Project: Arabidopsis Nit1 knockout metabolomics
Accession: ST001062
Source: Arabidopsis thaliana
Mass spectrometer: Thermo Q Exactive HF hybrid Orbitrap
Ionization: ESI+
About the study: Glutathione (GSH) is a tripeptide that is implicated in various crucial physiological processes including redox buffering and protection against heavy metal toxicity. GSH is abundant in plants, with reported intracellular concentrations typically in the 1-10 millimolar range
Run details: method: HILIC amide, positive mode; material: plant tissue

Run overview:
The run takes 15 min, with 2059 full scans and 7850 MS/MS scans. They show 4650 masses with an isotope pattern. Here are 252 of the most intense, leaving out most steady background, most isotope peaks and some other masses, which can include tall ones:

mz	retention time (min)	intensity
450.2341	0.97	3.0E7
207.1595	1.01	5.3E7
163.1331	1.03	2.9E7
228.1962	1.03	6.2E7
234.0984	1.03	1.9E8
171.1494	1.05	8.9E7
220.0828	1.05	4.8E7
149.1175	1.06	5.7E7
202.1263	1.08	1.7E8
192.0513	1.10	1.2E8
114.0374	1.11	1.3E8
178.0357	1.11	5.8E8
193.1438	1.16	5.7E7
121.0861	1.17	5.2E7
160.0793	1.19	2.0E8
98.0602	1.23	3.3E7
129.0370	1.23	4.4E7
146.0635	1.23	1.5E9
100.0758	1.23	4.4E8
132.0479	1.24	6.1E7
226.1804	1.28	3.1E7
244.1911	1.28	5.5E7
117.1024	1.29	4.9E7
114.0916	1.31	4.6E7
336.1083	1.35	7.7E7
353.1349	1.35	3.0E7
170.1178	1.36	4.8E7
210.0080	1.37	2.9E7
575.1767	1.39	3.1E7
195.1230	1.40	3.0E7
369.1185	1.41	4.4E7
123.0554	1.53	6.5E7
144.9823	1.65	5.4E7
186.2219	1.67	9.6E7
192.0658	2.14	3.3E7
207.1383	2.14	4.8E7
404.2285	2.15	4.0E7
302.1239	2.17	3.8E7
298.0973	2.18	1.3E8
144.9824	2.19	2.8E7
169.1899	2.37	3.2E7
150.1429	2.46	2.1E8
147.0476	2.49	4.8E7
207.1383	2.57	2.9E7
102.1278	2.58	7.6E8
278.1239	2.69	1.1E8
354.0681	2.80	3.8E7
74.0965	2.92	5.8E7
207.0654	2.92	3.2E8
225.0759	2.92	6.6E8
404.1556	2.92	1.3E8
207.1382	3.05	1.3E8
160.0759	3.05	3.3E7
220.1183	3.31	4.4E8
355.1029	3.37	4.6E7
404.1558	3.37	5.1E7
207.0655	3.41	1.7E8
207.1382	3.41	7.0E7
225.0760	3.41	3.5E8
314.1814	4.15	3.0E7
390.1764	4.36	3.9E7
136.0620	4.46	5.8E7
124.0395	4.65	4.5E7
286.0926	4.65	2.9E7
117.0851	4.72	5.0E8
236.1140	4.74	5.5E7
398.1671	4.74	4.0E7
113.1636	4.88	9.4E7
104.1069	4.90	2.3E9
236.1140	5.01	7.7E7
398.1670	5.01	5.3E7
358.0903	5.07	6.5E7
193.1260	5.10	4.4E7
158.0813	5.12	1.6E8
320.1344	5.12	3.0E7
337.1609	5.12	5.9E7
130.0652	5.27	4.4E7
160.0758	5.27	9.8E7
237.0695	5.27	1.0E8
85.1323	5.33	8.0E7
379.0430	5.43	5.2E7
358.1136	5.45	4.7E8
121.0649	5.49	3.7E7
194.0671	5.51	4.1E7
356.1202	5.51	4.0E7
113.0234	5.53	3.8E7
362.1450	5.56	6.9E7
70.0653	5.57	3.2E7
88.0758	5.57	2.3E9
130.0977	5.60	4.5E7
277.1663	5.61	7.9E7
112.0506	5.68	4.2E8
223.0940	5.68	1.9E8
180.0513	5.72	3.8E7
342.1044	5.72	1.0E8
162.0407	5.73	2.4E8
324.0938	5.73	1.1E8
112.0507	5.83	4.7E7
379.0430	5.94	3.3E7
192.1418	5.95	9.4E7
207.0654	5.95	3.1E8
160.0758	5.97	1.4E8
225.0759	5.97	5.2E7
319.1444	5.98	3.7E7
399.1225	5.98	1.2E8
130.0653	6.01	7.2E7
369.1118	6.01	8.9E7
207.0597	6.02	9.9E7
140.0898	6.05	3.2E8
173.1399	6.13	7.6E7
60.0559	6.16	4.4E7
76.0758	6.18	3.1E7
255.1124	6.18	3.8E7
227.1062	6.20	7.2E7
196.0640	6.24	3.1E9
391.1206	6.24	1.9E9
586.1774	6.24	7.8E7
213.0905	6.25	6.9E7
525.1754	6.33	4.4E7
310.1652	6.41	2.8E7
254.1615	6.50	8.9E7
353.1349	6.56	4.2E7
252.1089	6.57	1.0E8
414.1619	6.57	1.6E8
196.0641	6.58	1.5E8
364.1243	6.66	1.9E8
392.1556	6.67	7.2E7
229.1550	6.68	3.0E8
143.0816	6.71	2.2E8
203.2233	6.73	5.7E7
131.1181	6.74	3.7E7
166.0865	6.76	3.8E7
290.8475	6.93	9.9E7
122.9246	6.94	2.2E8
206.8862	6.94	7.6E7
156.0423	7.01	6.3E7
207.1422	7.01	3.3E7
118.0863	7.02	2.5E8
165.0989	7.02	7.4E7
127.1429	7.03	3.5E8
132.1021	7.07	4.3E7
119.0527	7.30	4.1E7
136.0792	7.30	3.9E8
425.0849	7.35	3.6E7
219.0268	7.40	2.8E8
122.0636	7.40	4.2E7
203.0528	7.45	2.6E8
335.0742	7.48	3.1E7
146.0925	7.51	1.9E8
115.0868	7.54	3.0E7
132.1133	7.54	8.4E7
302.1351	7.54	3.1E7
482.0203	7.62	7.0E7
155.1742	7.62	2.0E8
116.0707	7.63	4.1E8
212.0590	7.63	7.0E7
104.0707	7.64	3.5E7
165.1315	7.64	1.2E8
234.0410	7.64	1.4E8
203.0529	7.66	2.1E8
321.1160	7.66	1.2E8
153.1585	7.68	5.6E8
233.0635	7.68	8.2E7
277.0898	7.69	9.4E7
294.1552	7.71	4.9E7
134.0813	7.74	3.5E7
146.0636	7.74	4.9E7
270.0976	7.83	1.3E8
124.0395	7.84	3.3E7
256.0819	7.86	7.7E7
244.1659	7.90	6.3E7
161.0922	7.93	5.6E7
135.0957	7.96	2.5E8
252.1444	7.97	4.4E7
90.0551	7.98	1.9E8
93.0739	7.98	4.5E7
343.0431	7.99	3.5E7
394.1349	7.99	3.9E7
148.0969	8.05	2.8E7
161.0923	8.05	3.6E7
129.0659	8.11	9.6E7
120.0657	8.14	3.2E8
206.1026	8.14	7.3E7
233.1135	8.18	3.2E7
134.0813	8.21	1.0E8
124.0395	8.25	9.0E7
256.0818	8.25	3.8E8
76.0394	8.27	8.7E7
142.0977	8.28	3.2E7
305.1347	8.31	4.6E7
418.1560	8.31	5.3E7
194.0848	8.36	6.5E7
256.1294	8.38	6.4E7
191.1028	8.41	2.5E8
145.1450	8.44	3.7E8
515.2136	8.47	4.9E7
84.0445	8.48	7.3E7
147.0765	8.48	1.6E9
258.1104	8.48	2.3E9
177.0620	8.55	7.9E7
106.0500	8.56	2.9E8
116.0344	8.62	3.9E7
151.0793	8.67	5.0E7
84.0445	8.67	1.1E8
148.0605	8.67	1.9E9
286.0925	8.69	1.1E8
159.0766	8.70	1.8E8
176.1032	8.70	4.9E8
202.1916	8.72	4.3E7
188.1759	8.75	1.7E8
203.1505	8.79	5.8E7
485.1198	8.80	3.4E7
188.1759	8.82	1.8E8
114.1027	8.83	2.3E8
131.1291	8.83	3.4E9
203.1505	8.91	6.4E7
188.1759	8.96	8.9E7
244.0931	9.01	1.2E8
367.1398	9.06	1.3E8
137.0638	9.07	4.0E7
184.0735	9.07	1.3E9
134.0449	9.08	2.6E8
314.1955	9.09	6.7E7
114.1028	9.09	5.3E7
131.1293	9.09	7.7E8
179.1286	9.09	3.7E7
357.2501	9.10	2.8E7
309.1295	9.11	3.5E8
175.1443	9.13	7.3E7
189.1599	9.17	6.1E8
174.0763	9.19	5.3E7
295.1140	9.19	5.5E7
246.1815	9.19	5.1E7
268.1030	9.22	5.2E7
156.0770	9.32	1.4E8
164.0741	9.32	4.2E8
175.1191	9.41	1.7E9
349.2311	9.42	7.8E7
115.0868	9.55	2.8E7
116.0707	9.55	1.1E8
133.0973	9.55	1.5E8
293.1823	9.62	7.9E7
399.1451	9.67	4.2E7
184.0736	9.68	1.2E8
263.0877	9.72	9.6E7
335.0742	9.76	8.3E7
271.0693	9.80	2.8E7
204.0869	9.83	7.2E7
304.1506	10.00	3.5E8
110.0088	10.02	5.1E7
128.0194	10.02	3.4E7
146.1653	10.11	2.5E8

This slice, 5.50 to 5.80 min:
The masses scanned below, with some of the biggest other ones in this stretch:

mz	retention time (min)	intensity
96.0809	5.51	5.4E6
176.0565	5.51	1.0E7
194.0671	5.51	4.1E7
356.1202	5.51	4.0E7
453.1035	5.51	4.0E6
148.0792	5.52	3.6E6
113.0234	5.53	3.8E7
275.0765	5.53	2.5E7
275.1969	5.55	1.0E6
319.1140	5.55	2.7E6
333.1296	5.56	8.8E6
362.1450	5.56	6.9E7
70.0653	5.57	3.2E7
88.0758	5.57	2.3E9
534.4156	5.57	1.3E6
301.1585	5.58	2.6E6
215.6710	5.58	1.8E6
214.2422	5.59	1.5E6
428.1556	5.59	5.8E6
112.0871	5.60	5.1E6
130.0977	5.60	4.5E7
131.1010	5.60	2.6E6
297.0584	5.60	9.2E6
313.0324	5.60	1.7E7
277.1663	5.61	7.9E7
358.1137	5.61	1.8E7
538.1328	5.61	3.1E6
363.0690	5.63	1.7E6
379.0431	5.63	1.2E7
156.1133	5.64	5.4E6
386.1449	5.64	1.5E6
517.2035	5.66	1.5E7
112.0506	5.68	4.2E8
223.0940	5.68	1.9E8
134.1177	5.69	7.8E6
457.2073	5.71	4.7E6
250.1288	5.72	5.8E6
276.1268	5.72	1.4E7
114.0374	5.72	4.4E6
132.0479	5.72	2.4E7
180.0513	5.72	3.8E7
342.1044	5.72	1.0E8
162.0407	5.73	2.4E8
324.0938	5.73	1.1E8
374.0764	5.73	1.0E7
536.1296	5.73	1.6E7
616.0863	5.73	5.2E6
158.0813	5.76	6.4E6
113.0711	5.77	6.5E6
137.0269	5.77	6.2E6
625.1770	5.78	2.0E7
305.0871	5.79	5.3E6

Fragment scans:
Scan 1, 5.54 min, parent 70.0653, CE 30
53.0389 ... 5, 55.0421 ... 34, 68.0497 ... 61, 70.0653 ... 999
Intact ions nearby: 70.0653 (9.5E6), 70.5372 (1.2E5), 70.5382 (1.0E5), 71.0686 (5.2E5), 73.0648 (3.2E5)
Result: The ion is C4H8N+.

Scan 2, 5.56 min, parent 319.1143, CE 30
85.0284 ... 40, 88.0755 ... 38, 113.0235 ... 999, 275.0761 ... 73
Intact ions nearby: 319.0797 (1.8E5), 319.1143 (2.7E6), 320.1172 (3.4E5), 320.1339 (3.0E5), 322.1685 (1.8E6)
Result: Best ion formula, uncertain: C12H19N2O8+. Confidence 0.68.
Peak formulas, by exact mass:
m/z 275.0761 C11H15O8+
m/z 113.0235 C5H5O3+
m/z 85.0284 C4H5O2+

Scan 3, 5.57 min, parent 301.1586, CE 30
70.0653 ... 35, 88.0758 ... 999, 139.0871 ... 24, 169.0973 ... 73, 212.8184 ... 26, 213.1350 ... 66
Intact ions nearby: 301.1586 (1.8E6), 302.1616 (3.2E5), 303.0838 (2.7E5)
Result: Tentative formulas, best first: C14H25N2O3S+, score 0.82. The first would be C14H24N2O3S as [M+H]+. Under C14H25N2O3S+: assigned product ions: 169.0973 C8H13N2O2+, 88.0758 C4H10NO+.

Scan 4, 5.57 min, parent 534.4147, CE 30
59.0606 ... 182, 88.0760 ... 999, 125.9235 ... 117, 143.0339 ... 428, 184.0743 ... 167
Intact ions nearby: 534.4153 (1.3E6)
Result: Small ions: 143.0339 C6H7O4+, 88.0760 C4H10NO+, 59.0606 C2H7N2+.

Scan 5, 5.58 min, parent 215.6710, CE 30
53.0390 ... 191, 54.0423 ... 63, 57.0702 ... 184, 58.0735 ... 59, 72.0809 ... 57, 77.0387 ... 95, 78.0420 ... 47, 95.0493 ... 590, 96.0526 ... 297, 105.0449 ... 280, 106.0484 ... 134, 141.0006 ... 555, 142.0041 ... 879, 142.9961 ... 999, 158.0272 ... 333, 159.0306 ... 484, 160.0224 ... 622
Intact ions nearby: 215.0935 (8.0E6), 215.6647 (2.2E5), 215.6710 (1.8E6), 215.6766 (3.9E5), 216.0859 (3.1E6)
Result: Unknown. The spectrum may be mixed.

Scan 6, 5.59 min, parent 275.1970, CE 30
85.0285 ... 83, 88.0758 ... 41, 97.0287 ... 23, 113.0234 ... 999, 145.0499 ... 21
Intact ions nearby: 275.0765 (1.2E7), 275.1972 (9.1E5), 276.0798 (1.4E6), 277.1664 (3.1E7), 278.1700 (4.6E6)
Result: Small ions: 85.0285 C4H5O2+. The spectrum may be mixed.

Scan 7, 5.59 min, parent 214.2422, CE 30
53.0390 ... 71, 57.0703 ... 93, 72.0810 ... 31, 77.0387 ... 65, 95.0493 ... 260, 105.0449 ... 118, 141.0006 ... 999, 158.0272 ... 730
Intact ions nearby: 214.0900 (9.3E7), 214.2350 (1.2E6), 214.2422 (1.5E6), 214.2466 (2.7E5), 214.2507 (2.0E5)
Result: No confident match or formula. The spectrum may be mixed.

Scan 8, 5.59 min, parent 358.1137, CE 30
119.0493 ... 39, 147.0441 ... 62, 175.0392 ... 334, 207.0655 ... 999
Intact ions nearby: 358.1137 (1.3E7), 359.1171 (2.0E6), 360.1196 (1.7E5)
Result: [M+NH4]+ of C15H16O9; best candidate, uncertain: Sinapoyl malate, COc1cc(C=CC(=O)OC(CC(=O)O)C(=O)O)cc(OC)c1O. Confidence 0.55. Likely class: Cinnamic acids and derivatives.
Ranked candidates for C15H16O9 [M+NH4]+:
Sinapoyl malate, COc1cc(C=CC(=O)OC(CC(=O)O)C(=O)O)cc(OC)c1O 0.55
none of these 0.45
Peak formulas, by exact mass:
m/z 207.0655 C11H11O4+
m/z 175.0392 C10H7O3+
m/z 147.0441 C9H7O2+

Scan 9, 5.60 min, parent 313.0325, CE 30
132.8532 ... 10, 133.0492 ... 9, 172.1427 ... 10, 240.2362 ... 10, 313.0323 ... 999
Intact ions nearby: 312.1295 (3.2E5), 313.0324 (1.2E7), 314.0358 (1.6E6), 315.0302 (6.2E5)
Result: The ion is C11H14KO8+. This ion alone may not settle the call.

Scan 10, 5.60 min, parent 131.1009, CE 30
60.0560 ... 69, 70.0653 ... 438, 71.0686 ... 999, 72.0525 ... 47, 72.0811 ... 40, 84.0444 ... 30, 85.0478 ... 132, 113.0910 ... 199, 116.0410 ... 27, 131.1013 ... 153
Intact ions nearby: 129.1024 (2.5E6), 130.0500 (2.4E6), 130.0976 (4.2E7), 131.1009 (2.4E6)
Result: The ion is C5H12N3O+. What was isolated is the M+1 isotope of that ion.

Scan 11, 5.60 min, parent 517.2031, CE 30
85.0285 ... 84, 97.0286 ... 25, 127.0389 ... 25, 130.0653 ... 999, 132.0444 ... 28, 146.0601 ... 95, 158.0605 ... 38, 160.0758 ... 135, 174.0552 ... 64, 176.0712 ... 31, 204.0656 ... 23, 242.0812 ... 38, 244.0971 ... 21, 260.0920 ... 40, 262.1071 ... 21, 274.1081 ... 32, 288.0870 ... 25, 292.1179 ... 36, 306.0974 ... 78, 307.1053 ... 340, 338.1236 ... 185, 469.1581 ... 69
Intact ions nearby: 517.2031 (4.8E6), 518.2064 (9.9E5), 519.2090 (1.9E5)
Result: Tentatively O=C(O)Cc1cn(C2OC(CO)C(O)C(O)C2OC2OC(CO)C(O)C(O)C2O)c2ccccc12 or a related isomer (C22H29NO12, [M+NH4]+). Confidence 0.68.
Peak formulas, by exact mass:
m/z 338.1236 C16H20NO7+
m/z 307.1053 C15H17NO6+•
m/z 306.0974 C15H16NO6+
m/z 260.0920 C14H14NO4+
m/z 174.0552 C10H8NO2+
m/z 160.0758 C10H10NO+
m/z 146.0601 C9H8NO+
m/z 130.0653 C9H8N+
m/z 85.0285 C4H5O2+

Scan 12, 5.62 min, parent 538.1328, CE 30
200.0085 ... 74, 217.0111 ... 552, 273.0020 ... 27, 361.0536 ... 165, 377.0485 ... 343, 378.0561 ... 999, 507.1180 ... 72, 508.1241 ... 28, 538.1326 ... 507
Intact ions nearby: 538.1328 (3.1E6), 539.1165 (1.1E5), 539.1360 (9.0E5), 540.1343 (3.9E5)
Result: Tentatively O=C(O)Cc1cn(C2OC(CO)C(O)C(O)C2OC2OC(CO)C(O)C(O)C2O)c2ccccc12 or a related isomer (C22H29NO12, [M+K]+). This ion alone may not settle the call. Confidence 0.64.
Peak formulas, by exact mass:
m/z 538.1326 precursor
m/z 377.0485 C12H18KO11+
m/z 361.0536 C12H18KO10+
m/z 217.0111 C6H10KO6+

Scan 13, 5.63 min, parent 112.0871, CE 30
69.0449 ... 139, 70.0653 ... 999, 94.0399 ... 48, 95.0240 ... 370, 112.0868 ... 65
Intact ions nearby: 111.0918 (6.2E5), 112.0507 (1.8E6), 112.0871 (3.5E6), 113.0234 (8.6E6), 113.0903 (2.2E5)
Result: Ion C5H10N3+, likely [M+H]+ of C5H9N3; structure open. Confidence 0.85.
Ranked candidates for C5H9N3 [M+H]+:
2,5-dihydropyrrole-1-carboximidamide, N=C(N)N1CC=CC1 0.09
6-methyl-4,5-dihydropyrimidin-2-amine, CC1=NC(N)=NCC1 0.07
none of these 0.84
Peak formulas, by exact mass:
m/z 112.0868 precursor
m/z 70.0653 C4H8N+
m/z 69.0449 C3H5N2+

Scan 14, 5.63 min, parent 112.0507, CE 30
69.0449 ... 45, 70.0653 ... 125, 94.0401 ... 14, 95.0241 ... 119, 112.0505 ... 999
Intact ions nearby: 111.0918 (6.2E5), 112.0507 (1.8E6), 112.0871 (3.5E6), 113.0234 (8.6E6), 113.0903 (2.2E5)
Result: [M+H]+ of C4H5N3O, probably Cytosine, N=c1ccnc(O)[nH]1. Confidence 0.82. Likely class: Diazines. The spectrum may be mixed.
Ranked candidates for C4H5N3O [M+H]+:
Cytosine, N=c1ccnc(O)[nH]1 0.82
none of these 0.18
Peak formulas, by exact mass:
m/z 112.0505 precursor
m/z 95.0241 C4H3N2O+
m/z 94.0401 C4H4N3+
m/z 69.0449 C3H5N2+

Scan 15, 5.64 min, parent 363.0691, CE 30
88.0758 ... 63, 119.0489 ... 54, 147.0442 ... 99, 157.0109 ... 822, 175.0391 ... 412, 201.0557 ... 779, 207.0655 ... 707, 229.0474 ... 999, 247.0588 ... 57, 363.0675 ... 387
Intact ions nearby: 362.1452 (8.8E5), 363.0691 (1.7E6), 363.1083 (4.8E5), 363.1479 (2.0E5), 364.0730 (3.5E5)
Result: [M+Na]+ of C15H16O9, probably Sinapoyl malate, COc1cc(C=CC(=O)OC(CC(=O)O)C(=O)O)cc(OC)c1O. Confidence 0.81. Likely class: Cinnamic acids and derivatives.
Ranked candidates for C15H16O9 [M+Na]+:
Sinapoyl malate, COc1cc(C=CC(=O)OC(CC(=O)O)C(=O)O)cc(OC)c1O 0.81
none of these 0.19
Peak formulas, by exact mass:
m/z 363.0675 precursor
m/z 247.0588 C11H12NaO5+
m/z 229.0474 C11H10NaO4+
m/z 207.0655 C11H11O4+ (*C(=O)C=Cc1cc(OC)c(O)c(OC)c1)
m/z 201.0557 C12H9O3+
m/z 175.0391 C10H7O3+
m/z 157.0109 C4H6NaO5+
m/z 147.0442 C9H7O2+ coumaroyl acylium
m/z 119.0489 C8H7O+

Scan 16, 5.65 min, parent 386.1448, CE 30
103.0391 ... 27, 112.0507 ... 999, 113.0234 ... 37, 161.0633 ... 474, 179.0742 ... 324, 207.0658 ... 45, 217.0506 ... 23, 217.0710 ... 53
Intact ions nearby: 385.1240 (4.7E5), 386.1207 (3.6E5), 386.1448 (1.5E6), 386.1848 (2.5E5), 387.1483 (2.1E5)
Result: Best ion formula, uncertain: C17H24NO9+. A better scan would help confirm this.

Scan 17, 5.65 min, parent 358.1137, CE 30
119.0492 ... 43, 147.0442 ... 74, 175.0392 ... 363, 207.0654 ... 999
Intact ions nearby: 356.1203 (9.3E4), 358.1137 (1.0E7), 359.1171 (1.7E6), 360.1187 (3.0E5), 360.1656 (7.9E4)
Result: [M+NH4]+ of C15H16O9; best candidate, uncertain: Sinapoyl malate, COc1cc(C=CC(=O)OC(CC(=O)O)C(=O)O)cc(OC)c1O. Confidence 0.55. Likely class: Cinnamic acids and derivatives.
Ranked candidates for C15H16O9 [M+NH4]+:
Sinapoyl malate, COc1cc(C=CC(=O)OC(CC(=O)O)C(=O)O)cc(OC)c1O 0.55
none of these 0.45
Peak formulas, by exact mass:
m/z 207.0654 C11H11O4+
m/z 175.0392 C10H7O3+
m/z 147.0442 C9H7O2+
m/z 119.0492 C8H7O+

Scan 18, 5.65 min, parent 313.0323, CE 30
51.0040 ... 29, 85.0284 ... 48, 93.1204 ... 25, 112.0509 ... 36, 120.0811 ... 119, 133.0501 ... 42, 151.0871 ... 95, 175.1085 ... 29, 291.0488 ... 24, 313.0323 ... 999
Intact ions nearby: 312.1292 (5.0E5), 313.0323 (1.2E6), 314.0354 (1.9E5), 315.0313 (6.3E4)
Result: Small ions: 133.0501 C5H9O4+, 112.0509 C4H6N3O+, 85.0284 C4H5O2+.

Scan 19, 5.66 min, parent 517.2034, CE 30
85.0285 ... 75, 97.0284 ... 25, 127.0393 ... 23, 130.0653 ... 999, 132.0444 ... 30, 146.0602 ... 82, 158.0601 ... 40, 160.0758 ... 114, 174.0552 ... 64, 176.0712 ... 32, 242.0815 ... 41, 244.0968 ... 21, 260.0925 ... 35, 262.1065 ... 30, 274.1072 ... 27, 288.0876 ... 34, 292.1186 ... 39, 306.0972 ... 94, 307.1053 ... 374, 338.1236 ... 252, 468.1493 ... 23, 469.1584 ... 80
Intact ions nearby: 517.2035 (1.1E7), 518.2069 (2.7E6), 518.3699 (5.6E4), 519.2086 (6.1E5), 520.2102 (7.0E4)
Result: Tentatively O=C(O)Cc1cn(C2OC(CO)C(O)C(O)C2OC2OC(CO)C(O)C(O)C2O)c2ccccc12 or a related isomer (C22H29NO12, [M+NH4]+). Confidence 0.68.
Peak formulas, by exact mass:
m/z 338.1236 C16H20NO7+
m/z 307.1053 C15H17NO6+•
m/z 306.0972 C15H16NO6+
m/z 242.0815 C14H12NO3+
m/z 174.0552 C10H8NO2+
m/z 160.0758 C10H10NO+
m/z 158.0601 C10H8NO+
m/z 146.0602 C9H8NO+
m/z 130.0653 C9H8N+
m/z 85.0285 C4H5O2+

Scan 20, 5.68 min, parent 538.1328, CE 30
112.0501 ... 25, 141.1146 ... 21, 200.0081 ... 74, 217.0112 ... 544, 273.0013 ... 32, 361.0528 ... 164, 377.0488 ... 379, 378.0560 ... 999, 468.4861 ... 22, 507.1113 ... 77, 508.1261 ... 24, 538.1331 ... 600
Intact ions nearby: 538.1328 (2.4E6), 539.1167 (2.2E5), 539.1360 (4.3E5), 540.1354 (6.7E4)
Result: Tentatively O=C(O)Cc1cn(C2OC(CO)C(O)C(O)C2OC2OC(CO)C(O)C(O)C2O)c2ccccc12 or a related isomer (C22H29NO12, [M+K]+). This ion alone may not settle the call. Confidence 0.64.
Peak formulas, by exact mass:
m/z 538.1331 precursor
m/z 377.0488 C12H18KO11+
m/z 361.0528 C12H18KO10+
m/z 217.0112 C6H10KO6+

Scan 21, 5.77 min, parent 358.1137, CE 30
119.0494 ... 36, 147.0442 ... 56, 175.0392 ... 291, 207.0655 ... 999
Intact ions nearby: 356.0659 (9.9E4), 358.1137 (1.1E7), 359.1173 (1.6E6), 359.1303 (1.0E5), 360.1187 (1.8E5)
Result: [M+NH4]+ of C15H16O9; best candidate, uncertain: Sinapoyl malate, COc1cc(C=CC(=O)OC(CC(=O)O)C(=O)O)cc(OC)c1O. Confidence 0.55. Likely class: Cinnamic acids and derivatives.
Ranked candidates for C15H16O9 [M+NH4]+:
Sinapoyl malate, COc1cc(C=CC(=O)OC(CC(=O)O)C(=O)O)cc(OC)c1O 0.55
none of these 0.45
Peak formulas, by exact mass:
m/z 207.0655 C11H11O4+
m/z 175.0392 C10H7O3+
m/z 147.0442 C9H7O2+

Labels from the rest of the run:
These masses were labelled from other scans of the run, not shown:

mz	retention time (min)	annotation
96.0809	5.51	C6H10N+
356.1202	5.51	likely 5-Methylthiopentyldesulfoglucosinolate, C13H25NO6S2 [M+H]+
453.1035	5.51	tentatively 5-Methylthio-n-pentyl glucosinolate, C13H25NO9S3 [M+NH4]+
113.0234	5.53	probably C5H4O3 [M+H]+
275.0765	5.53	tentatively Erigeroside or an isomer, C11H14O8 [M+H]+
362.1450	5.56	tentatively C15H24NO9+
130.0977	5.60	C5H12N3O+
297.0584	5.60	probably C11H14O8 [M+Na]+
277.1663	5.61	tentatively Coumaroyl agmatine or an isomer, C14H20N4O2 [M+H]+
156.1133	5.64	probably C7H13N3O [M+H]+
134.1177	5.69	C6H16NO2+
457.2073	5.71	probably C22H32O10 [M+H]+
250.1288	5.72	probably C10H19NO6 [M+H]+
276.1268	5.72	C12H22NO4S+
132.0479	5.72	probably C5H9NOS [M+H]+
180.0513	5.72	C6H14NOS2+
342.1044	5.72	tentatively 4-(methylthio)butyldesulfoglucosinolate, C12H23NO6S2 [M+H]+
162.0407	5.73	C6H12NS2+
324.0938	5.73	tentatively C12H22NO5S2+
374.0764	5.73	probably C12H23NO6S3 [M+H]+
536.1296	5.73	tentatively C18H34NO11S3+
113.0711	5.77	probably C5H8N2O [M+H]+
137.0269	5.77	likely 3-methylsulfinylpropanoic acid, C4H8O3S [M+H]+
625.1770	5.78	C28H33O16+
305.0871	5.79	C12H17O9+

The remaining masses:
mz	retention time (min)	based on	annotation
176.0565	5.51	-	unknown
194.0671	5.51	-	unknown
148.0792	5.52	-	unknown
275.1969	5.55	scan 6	unknown
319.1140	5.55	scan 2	tentatively C12H19N2O8+
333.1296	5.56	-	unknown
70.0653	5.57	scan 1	probably C4H8N+
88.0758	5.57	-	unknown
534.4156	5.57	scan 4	unknown
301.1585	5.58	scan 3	unknown
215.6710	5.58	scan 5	unknown
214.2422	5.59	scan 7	unknown
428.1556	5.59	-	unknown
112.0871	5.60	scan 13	probably C5H9N3 [M+H]+
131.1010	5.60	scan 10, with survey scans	probably an isotope peak of 129.1023
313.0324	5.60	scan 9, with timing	probably [M+K]+ of the molecule that gives 297.0584 (C11H14O8)
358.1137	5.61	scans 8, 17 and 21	tentatively Sinapoyl malate, C15H16O9 [M+NH4]+
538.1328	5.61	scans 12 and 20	tentatively O=C(O)Cc1cn(C2OC(CO)C(O)C(O)C2OC2OC(CO)C(O)C(O)C2O)c2ccccc12 or an isomer, C22H29NO12 [M+K]+
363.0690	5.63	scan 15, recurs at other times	likely Sinapoyl malate, C15H16O9 [M+Na]+ (perhaps background, or a peak's tail)
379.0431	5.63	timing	probably [M+K]+ of the molecule that gives 358.1137 (tentatively Sinapoyl malate)
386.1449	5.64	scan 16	tentatively C17H24NO9+
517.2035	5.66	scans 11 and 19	tentatively O=C(O)Cc1cn(C2OC(CO)C(O)C(O)C2OC2OC(CO)C(O)C(O)C2O)c2ccccc12 or an isomer, C22H29NO12 [M+NH4]+
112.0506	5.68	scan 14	likely Cytosine, C4H5N3O [M+H]+ (the spectrum may be mixed)
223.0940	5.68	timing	probably [2M+H]+ of the molecule that gives 112.0506 (likely Cytosine)
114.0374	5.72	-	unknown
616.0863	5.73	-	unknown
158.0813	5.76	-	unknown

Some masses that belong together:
- At 5.60 min, 2 masses probably come from one molecule, C11H14O8: 297.0584 [M+Na]+ and 313.0324 [M+K]+.
- At 5.61 min, 2 masses probably come from one molecule, tentatively Sinapoyl malate (C15H16O9): 358.1137 [M+NH4]+ and 379.0431 [M+K]+.
- At 5.68 min, 2 masses probably come from one molecule, likely Cytosine (C4H5N3O): 112.0506 [M+H]+ and 223.0940 [2M+H]+.